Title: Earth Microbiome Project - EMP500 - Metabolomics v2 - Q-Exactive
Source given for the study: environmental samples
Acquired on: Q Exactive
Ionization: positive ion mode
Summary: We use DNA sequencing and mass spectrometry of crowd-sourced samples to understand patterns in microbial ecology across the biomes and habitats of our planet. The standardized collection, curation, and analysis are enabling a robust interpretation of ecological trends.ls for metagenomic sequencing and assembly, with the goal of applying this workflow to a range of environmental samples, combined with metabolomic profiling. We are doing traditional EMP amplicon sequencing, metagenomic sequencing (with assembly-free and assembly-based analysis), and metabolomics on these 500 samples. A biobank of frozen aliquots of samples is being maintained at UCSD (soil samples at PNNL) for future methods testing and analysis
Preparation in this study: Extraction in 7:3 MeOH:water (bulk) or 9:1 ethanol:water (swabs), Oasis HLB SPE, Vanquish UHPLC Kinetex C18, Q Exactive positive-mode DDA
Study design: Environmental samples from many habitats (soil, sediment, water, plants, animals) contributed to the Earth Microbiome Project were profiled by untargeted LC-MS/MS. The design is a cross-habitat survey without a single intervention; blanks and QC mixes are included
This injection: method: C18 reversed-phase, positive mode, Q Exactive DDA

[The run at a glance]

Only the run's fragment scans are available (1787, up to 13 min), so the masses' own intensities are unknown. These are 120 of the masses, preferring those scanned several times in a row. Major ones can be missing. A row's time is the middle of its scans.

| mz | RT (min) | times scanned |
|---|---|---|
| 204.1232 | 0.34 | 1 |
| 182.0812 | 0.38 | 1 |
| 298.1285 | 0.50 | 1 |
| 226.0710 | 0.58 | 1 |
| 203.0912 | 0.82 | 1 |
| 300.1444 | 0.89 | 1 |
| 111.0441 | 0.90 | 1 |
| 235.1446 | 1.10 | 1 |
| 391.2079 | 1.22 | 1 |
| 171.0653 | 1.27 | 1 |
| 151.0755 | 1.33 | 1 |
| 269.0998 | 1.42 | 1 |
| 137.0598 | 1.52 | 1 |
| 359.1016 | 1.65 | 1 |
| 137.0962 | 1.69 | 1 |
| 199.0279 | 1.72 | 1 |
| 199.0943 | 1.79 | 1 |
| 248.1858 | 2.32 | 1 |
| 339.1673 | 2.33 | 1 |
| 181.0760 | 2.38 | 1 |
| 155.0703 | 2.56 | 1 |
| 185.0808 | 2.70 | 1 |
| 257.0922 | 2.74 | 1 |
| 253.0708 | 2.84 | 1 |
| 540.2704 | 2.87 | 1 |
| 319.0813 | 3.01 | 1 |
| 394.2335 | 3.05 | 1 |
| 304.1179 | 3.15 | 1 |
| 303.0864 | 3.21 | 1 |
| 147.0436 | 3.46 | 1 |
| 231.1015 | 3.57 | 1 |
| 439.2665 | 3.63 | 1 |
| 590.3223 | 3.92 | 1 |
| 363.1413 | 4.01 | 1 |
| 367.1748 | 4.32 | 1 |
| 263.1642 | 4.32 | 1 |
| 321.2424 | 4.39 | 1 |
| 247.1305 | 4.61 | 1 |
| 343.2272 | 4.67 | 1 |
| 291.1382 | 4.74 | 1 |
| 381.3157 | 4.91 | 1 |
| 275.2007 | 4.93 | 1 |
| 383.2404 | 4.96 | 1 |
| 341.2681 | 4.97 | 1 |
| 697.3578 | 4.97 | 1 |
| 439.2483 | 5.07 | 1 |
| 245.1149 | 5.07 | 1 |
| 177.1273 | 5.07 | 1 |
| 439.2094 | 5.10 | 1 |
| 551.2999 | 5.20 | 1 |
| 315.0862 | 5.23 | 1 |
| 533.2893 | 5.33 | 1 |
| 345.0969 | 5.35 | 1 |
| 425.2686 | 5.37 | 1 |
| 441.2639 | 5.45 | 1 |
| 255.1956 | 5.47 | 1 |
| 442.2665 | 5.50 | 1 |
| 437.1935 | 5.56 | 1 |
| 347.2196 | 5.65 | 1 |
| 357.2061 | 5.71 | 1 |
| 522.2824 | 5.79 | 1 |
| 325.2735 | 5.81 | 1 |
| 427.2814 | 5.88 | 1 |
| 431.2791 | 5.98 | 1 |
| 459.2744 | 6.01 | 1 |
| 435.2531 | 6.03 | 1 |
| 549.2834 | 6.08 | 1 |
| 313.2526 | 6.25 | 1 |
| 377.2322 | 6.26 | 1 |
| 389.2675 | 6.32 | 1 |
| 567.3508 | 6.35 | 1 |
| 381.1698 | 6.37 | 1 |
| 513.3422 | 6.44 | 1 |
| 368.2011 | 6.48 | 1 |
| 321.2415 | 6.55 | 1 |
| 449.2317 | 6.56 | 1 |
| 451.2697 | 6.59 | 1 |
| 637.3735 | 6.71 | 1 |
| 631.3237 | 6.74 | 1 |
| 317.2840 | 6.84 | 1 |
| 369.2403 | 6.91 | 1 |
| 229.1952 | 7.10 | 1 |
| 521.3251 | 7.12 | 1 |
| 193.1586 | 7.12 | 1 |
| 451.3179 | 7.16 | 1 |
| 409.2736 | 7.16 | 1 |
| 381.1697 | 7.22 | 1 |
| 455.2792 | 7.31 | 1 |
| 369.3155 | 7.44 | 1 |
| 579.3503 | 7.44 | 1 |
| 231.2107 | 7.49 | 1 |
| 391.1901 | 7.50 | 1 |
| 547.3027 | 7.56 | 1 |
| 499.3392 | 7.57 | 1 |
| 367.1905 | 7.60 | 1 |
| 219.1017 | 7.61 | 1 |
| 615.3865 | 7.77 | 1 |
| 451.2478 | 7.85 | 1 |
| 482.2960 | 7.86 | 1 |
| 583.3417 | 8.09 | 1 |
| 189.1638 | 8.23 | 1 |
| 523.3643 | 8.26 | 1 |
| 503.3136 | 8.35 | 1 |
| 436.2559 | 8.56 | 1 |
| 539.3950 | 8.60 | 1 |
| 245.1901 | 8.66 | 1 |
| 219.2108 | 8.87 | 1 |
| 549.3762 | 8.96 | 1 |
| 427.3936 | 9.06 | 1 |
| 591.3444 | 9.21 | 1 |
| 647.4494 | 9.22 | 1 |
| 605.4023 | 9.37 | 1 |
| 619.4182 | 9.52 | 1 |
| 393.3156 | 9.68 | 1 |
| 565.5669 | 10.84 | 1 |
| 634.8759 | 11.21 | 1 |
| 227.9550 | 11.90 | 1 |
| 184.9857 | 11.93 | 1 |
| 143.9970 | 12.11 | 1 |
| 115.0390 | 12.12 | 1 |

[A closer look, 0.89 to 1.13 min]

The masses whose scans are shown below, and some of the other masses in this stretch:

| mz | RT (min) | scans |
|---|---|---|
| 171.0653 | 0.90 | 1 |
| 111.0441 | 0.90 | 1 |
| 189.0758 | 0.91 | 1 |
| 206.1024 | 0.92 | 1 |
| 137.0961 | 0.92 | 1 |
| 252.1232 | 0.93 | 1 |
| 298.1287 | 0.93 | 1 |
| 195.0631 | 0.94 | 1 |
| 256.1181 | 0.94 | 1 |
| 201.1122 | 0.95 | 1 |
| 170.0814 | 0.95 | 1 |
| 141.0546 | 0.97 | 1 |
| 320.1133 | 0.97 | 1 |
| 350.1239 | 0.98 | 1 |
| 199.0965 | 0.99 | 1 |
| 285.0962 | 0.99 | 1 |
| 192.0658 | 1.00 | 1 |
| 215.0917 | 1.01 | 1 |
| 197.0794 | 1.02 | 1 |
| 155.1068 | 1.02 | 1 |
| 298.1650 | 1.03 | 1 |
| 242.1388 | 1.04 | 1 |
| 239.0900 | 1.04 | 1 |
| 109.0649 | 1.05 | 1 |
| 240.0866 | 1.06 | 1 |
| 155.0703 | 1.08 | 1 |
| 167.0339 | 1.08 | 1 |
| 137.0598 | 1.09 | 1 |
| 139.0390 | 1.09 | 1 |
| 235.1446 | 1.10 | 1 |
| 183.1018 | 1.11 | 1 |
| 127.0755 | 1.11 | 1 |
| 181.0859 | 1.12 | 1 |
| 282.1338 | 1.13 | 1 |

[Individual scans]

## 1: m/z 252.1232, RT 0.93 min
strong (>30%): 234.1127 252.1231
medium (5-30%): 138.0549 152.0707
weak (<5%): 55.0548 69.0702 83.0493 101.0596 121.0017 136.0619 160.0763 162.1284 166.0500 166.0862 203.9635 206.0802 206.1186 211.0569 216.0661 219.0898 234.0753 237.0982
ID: Ion C13H18NO4+, likely [M+H]+ of C13H17NO4; structure open. (p = 0.78).
Peak assignments:
55.0548: C4H7+
69.0702: C5H9+
101.0596: C5H9O2+
138.0549: C7H8NO2+
152.0707: C8H10NO2+
162.1284: C11H16N+ (loss of C2H2O4)
234.1127: C13H16NO3+ (loss of H2O)
252.1231: precursor

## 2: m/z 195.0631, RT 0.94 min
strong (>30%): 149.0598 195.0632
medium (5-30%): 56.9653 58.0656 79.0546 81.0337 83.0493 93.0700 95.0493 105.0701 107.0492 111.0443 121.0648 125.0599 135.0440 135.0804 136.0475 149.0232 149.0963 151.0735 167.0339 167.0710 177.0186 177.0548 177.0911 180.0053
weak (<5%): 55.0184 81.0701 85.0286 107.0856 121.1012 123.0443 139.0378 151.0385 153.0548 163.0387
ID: Ion formula probably C8H12NaO4+. Another ion of the same compound would help confirm this.

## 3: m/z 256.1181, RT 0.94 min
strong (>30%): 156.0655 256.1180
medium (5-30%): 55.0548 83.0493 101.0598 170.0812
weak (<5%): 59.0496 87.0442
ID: Ion C12H18NO5+, likely [M+H]+ of C12H17NO5; structure open. (p = 0.86). Likely class: Pyridines and derivatives.
Peak assignments:
55.0548: C4H7+
59.0496: C3H7O+
83.0493: C5H7O+
87.0442: C4H7O2+
101.0598: C5H9O2+
156.0655: C7H10NO3+
170.0812: C8H12NO3+ (loss of C4H6O2)
256.1180: precursor

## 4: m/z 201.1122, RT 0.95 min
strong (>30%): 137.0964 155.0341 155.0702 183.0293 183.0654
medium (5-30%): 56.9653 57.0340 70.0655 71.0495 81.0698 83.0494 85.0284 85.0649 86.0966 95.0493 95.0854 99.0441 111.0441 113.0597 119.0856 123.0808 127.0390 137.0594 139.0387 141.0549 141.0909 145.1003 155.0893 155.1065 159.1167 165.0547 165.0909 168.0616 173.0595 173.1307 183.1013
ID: Losses from the precursor: H2O to 183.1013, CH2O2 to 155.1065, C2H6O to 155.0702, CH2O2 + H2O to 137.0964. Fragments with one fitting formula: 155.1065 C9H15O2+, 155.0702 C8H11O3+, 141.0909 C8H13O2+, 141.0549 C7H9O3+, 137.0964 C9H13O+, 127.0390 C6H7O3+, 123.0808 C8H11O+, 113.0597 C6H9O2+, 111.0441 C6H7O2+, 99.0441 C5H7O2+, 95.0854 C7H11+, 95.0493 C6H7O+, 85.0649 C5H9O+, 85.0284 C4H5O2+, 83.0494 C5H7O+, 81.0698 C6H9+, 71.0495 C4H7O+, 70.0655 C4H8N+. Formula: undetermined. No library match.

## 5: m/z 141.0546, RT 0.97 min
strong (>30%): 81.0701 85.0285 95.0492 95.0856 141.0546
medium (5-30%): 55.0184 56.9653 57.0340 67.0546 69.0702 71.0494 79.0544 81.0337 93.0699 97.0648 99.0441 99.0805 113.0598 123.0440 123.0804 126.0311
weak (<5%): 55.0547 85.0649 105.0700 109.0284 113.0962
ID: The ion is C7H9O3+. (p = 1.00).
Peak assignments:
55.0184: C3H3O+ (loss of C4H6O2)
55.0547: C4H7+ (loss of C3H2O3)
57.0340: C3H5O+ (loss of C4H4O2)
67.0546: C5H7+ (loss of C2H2O3)
69.0702: C5H9+ (loss of C2O3)
71.0494: C4H7O+ (loss of C3H2O2)
79.0544: C6H7+ (loss of CH2O3)
81.0337: C5H5O+ (loss of C2H4O2)
85.0285: C4H5O2+ (loss of C3H4O)
85.0649: C5H9O+ (loss of C2O2)
95.0492: C6H7O+ (loss of CH2O2)
97.0648: C6H9O+ (loss of CO2)
99.0441: C5H7O2+ (loss of C2H2O)
113.0598: C6H9O2+ (loss of CO)
123.0440: C7H7O2+ (loss of H2O)
126.0311: C6H6O3+•
141.0546: precursor

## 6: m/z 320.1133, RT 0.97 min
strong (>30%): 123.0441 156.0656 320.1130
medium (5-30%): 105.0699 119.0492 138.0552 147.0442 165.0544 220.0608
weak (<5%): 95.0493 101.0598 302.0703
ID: Ion formula probably C16H18NO6+. (p = 0.58).
Peak assignments:
105.0699: C8H9+
119.0492: C8H7O+
123.0441: C7H7O2+
138.0552: C7H8NO2+
147.0442: C9H7O2+
156.0656: C7H10NO3+
165.0544: C9H9O3+
220.0608: C11H10NO4+
320.1130: precursor

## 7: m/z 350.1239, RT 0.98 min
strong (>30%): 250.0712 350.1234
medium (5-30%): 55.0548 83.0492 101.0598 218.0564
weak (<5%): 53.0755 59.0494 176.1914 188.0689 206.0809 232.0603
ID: Ion formula probably C17H20NO7+. Another ion of the same compound would help confirm this. (p = 0.51).
Peak assignments:
55.0548: C4H7+
59.0494: C3H7O+
83.0492: C5H7O+
101.0598: C5H9O2+
206.0809: C11H12NO3+
232.0603: C12H10NO4+
250.0712: C12H12NO5+
350.1234: precursor

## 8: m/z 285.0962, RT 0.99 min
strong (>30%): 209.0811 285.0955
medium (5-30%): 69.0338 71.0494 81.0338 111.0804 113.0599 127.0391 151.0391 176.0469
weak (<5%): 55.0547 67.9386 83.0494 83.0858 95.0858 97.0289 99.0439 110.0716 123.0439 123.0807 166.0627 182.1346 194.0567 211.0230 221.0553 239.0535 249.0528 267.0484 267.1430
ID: Fragments with one fitting formula: 127.0391 C6H7O3+, 123.0807 C8H11O+, 123.0439 C7H7O2+, 113.0599 C6H9O2+, 111.0804 C7H11O+, 110.0716 C5H8N3+, 99.0439 C5H7O2+, 97.0289 C5H5O2+, 95.0858 C7H11+, 83.0858 C6H11+, 83.0494 C5H7O+, 81.0338 C5H5O+, 71.0494 C4H7O+, 69.0338 C4H5O+, 55.0547 C4H7+. Ranked ion formulas (unconfirmed): C13H17O7+ 0.23. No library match.

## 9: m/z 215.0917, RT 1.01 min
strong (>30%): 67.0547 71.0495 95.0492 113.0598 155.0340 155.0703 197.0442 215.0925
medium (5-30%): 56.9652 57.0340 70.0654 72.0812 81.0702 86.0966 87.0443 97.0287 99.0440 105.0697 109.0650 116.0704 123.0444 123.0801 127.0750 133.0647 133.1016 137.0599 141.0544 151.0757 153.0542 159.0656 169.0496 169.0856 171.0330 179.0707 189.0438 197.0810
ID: Ion C10H15O5+; neutral C10H14O5, RDBE 4; structure open.
Peak assignments:
57.0340: C3H5O+
67.0547: C5H7+
71.0495: C4H7O+
81.0702: C6H9+
87.0443: C4H7O2+
95.0492: C6H7O+
97.0287: C5H5O2+
99.0440: C5H7O2+
105.0697: C8H9+
109.0650: C7H9O+
113.0598: C6H9O2+
123.0444: C7H7O2+ (loss of C3H8O3)
123.0801: C8H11O+ (loss of C2H4O4)
127.0750: C7H11O2+ (loss of C3H4O3)
133.0647: C9H9O+
137.0599: C8H9O2+ (loss of C2H6O3)
141.0544: C7H9O3+ (loss of C3H6O2)
151.0757: C9H11O2+ (loss of CH2O2 + H2O)
153.0542: C8H9O3+ (loss of C2H6O2)
155.0340: C7H7O4+ (loss of C3H8O)
155.0703: C8H11O3+ (loss of C2H4O2)
159.0656: C7H11O4+ (loss of C3H4O)
169.0496: C8H9O4+ (loss of C2H6O)
169.0856: C9H13O3+ (loss of CH2O2)
179.0707: C10H11O3+ (loss of 2 H2O)
197.0810: C10H13O4+ (loss of H2O)
215.0925: precursor

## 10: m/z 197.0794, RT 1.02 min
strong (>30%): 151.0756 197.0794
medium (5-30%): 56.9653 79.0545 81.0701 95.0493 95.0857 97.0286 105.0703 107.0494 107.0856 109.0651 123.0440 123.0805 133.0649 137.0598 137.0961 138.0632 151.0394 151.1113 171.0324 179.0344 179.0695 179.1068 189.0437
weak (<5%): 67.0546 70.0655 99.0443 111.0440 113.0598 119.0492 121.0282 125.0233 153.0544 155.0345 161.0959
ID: Losses from the precursor: H2O to 179.0695. Fragments with one fitting formula: 153.0544 C8H9O3+, 151.0756 C9H11O2+, 137.0961 C9H13O+, 137.0598 C8H9O2+, 125.0233 C6H5O3+, 123.0805 C8H11O+, 123.0440 C7H7O2+, 113.0598 C6H9O2+, 111.0440 C6H7O2+, 109.0651 C7H9O+, 107.0856 C8H11+, 107.0494 C7H7O+, 105.0703 C8H9+, 99.0443 C5H7O2+, 97.0286 C5H5O2+, 95.0857 C7H11+, 95.0493 C6H7O+, 81.0701 C6H9+, 79.0545 C6H7+, 67.0546 C5H7+. Formula: undetermined. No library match.

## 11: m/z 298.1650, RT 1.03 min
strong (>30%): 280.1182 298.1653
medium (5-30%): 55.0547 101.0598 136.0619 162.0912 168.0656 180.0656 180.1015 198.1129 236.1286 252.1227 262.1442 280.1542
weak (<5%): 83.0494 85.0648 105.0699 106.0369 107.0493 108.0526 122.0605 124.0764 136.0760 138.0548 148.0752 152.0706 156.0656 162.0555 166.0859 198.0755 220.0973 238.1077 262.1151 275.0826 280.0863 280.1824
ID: Ion formula probably C15H24NO5+. (p = 0.76).
Peak assignments:
55.0547: C4H7+
83.0494: C5H7O+
85.0648: C5H9O+
101.0598: C5H9O2+
105.0699: C8H9+
107.0493: C7H7O+
122.0605: C7H8NO+
124.0764: C7H10NO+
136.0760: C8H10NO+
138.0548: C7H8NO2+
148.0752: C9H10NO+
152.0706: C8H10NO2+
156.0656: C7H10NO3+
162.0555: C9H8NO2+
162.0912: C10H12NO+
166.0859: C9H12NO2+
168.0656: C8H10NO3+
180.0656: C9H10NO3+
180.1015: C10H14NO2+
198.0755: C9H12NO4+
198.1129: C10H16NO3+
220.0973: C12H14NO3+
236.1286: C13H18NO3+ (loss of C2H6O2)
238.1077: C12H16NO4+ (loss of C3H8O)
252.1227: C13H18NO4+ (loss of C2H6O)
262.1442: C15H20NO3+ (loss of 2 H2O)
280.1542: C15H22NO4+ (loss of H2O)
298.1653: precursor

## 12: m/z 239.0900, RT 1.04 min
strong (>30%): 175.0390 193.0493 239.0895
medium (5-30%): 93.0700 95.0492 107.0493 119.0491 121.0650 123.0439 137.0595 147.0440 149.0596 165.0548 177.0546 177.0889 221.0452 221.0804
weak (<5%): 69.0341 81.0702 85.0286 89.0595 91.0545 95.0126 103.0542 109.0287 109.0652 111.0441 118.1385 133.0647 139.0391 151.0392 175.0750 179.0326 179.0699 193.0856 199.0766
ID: Ion formula probably C11H12N4NaO+. Another ion of the same compound would help confirm this. (p = 0.52).
Peak assignments:
69.0341: C4H5O+
81.0702: C6H9+
91.0545: C7H7+
93.0700: C7H9+
95.0492: C6H7O+
103.0542: C8H7+
107.0493: C7H7O+
109.0652: C7H9O+
119.0491: C8H7O+
121.0650: C8H9O+
133.0647: C9H9O+
151.0392: C9H6NNa+•
165.0548: C10H8NNa+•
177.0889: C9H11N3O+•
193.0493: C9H6N4Na+ (loss of C2H6O)
221.0804: C11H10N4Na+ (loss of H2O)
239.0895: precursor

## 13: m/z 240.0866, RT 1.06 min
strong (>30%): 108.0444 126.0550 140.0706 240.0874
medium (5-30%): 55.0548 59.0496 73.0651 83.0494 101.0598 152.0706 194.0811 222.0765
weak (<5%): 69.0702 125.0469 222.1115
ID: Ion C11H14NO5+, likely [M+H]+ of C11H13NO5; structure open. (p = 0.75).
Peak assignments:
55.0548: C4H7+
59.0496: C3H7O+
69.0702: C5H9+
73.0651: C4H9O+
83.0494: C5H7O+
101.0598: C5H9O2+
108.0444: C6H6NO+
126.0550: C6H8NO2+
140.0706: C7H10NO2+
152.0706: C8H10NO2+ (loss of C3H4O3)
194.0811: C10H12NO3+ (loss of CH2O2)
222.0765: C11H12NO4+ (loss of H2O)
240.0874: precursor

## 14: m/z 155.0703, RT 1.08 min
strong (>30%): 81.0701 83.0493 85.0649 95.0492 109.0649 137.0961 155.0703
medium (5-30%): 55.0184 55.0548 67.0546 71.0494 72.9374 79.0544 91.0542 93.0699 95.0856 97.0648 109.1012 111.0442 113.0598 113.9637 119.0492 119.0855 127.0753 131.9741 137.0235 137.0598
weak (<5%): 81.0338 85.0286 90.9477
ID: Level 3: related to the [M+H]+ ion of 2-(hydroxymethyl)benzoic acid, O=C(O)c1ccccc1CO, with +H2 (+2.0157 Da). Likely C8H10O3, observed as [M+H]+. Probably two more hydrogens (a reduced form); the site is not known. The formula is firmer than the structure.
Peak assignments:
55.0184: C3H3O+
55.0548: C4H7+
67.0546: C5H7+ (loss of C3H4O3)
71.0494: C4H7O+ (loss of C4H4O2)
79.0544: C6H7+ (loss of C2H4O3)
81.0338: C5H5O+ (loss of C3H6O2)
81.0701: C6H9+ (loss of C2H2O3)
83.0493: C5H7O+ (loss of C3H4O2)
85.0286: C4H5O2+ (loss of C4H6O)
85.0649: C5H9O+ (loss of C3H2O2)
91.0542: C7H7+ (loss of CH2O2 + H2O)
93.0699: C7H9+ (loss of CH2O3)
95.0492: C6H7O+ (loss of C2H4O2)
97.0648: C6H9O+ (loss of C2H2O2)
109.0649: C7H9O+ (loss of CH2O2)
111.0442: C6H7O2+ (loss of C2H4O)
113.0598: C6H9O2+ (loss of C2H2O)
127.0753: C7H11O2+ (loss of CO)
137.0598: C8H9O2+ (loss of H2O)
155.0703: precursor

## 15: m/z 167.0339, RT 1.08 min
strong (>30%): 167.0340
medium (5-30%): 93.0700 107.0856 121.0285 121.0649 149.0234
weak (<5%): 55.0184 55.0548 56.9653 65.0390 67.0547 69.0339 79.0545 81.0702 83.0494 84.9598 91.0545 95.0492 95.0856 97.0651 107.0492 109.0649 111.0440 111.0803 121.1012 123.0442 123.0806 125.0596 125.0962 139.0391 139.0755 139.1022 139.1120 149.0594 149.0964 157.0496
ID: Ion C8H7O4+, likely [M+H]+ of C8H6O4; structure open. (p = 0.94).
Peak assignments:
55.0184: C3H3O+
65.0390: C5H5+
67.0547: C5H7+ (loss of C3O4)
69.0339: C4H5O+ (loss of C4H2O3)
79.0545: C6H7+ (loss of C2O4)
83.0494: C5H7O+ (loss of C3O3)
95.0492: C6H7O+ (loss of C2O3)
111.0440: C6H7O2+ (loss of C2O2)
121.0285: C7H5O2+ (loss of CH2O2)
123.0442: C7H7O2+ (loss of CO2)
139.0391: C7H7O3+ (loss of CO)
149.0234: C8H5O3+ (loss of H2O)
167.0340: precursor

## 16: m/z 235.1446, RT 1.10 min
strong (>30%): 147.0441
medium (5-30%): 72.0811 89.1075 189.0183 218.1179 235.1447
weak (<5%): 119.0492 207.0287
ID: Tentatively Coumaroyl putrescin, NCCCCNC(=O)C=Cc1ccc(O)cc1 (C13H18N2O2, [M+H]+). (p = 0.58). Likely class: Cinnamic acids and derivatives.
Peak assignments:
72.0811: C4H10N+
89.1075: C4H13N2+
147.0441: C9H7O2+ (loss of C4H12N2)
218.1179: C13H16NO2+ (loss of NH3)
235.1447: precursor
Structure candidates for C13H18N2O2 [M+H]+, most likely first:
Coumaroyl putrescin, NCCCCNC(=O)C=Cc1ccc(O)cc1 58%
something else 42%

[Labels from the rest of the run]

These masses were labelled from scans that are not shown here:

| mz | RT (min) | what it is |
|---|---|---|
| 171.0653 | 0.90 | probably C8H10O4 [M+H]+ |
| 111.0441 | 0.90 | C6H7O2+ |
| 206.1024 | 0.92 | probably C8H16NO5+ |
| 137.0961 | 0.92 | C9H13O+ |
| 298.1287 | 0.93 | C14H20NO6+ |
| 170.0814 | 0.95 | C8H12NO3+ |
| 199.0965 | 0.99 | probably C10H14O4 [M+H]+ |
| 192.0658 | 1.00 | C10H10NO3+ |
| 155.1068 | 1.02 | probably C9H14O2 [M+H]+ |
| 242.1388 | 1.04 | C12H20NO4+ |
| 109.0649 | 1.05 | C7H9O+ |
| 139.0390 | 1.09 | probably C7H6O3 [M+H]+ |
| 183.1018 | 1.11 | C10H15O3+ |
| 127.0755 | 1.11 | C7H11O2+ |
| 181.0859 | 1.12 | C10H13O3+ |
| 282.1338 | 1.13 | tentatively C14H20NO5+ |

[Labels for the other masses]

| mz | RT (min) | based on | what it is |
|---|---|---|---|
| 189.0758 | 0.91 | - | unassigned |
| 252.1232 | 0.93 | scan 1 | probably C13H17NO4 [M+H]+ |
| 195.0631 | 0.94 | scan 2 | tentatively C8H12NaO4+ |
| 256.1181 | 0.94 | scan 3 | probably C12H17NO5 [M+H]+ |
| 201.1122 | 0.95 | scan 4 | unassigned |
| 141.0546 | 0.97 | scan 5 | C7H9O3+ |
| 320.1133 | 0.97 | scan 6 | tentatively C16H18NO6+ |
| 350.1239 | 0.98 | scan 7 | tentatively C17H20NO7+ |
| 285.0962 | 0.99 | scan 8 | unassigned |
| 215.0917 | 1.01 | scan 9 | C10H15O5+ |
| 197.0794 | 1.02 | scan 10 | unassigned |
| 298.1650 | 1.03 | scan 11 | tentatively C15H24NO5+ |
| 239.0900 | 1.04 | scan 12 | tentatively C11H12N4NaO+ |
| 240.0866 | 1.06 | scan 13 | probably C11H13NO5 [M+H]+ |
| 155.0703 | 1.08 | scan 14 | probably C8H10O3 [M+H]+ |
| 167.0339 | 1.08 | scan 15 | probably C8H6O4 [M+H]+ |
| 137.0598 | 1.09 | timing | probably [M+H-H2O]+ of the molecule that gives 155.0703 (C8H10O3) |
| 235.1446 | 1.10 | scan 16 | tentatively Coumaroyl putrescin, C13H18N2O2 [M+H]+ |

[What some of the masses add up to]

- At 1.08 min, 2 masses probably come from one molecule, C8H10O3: 155.0703 [M+H]+ and 137.0598 [M+H-H2O]+.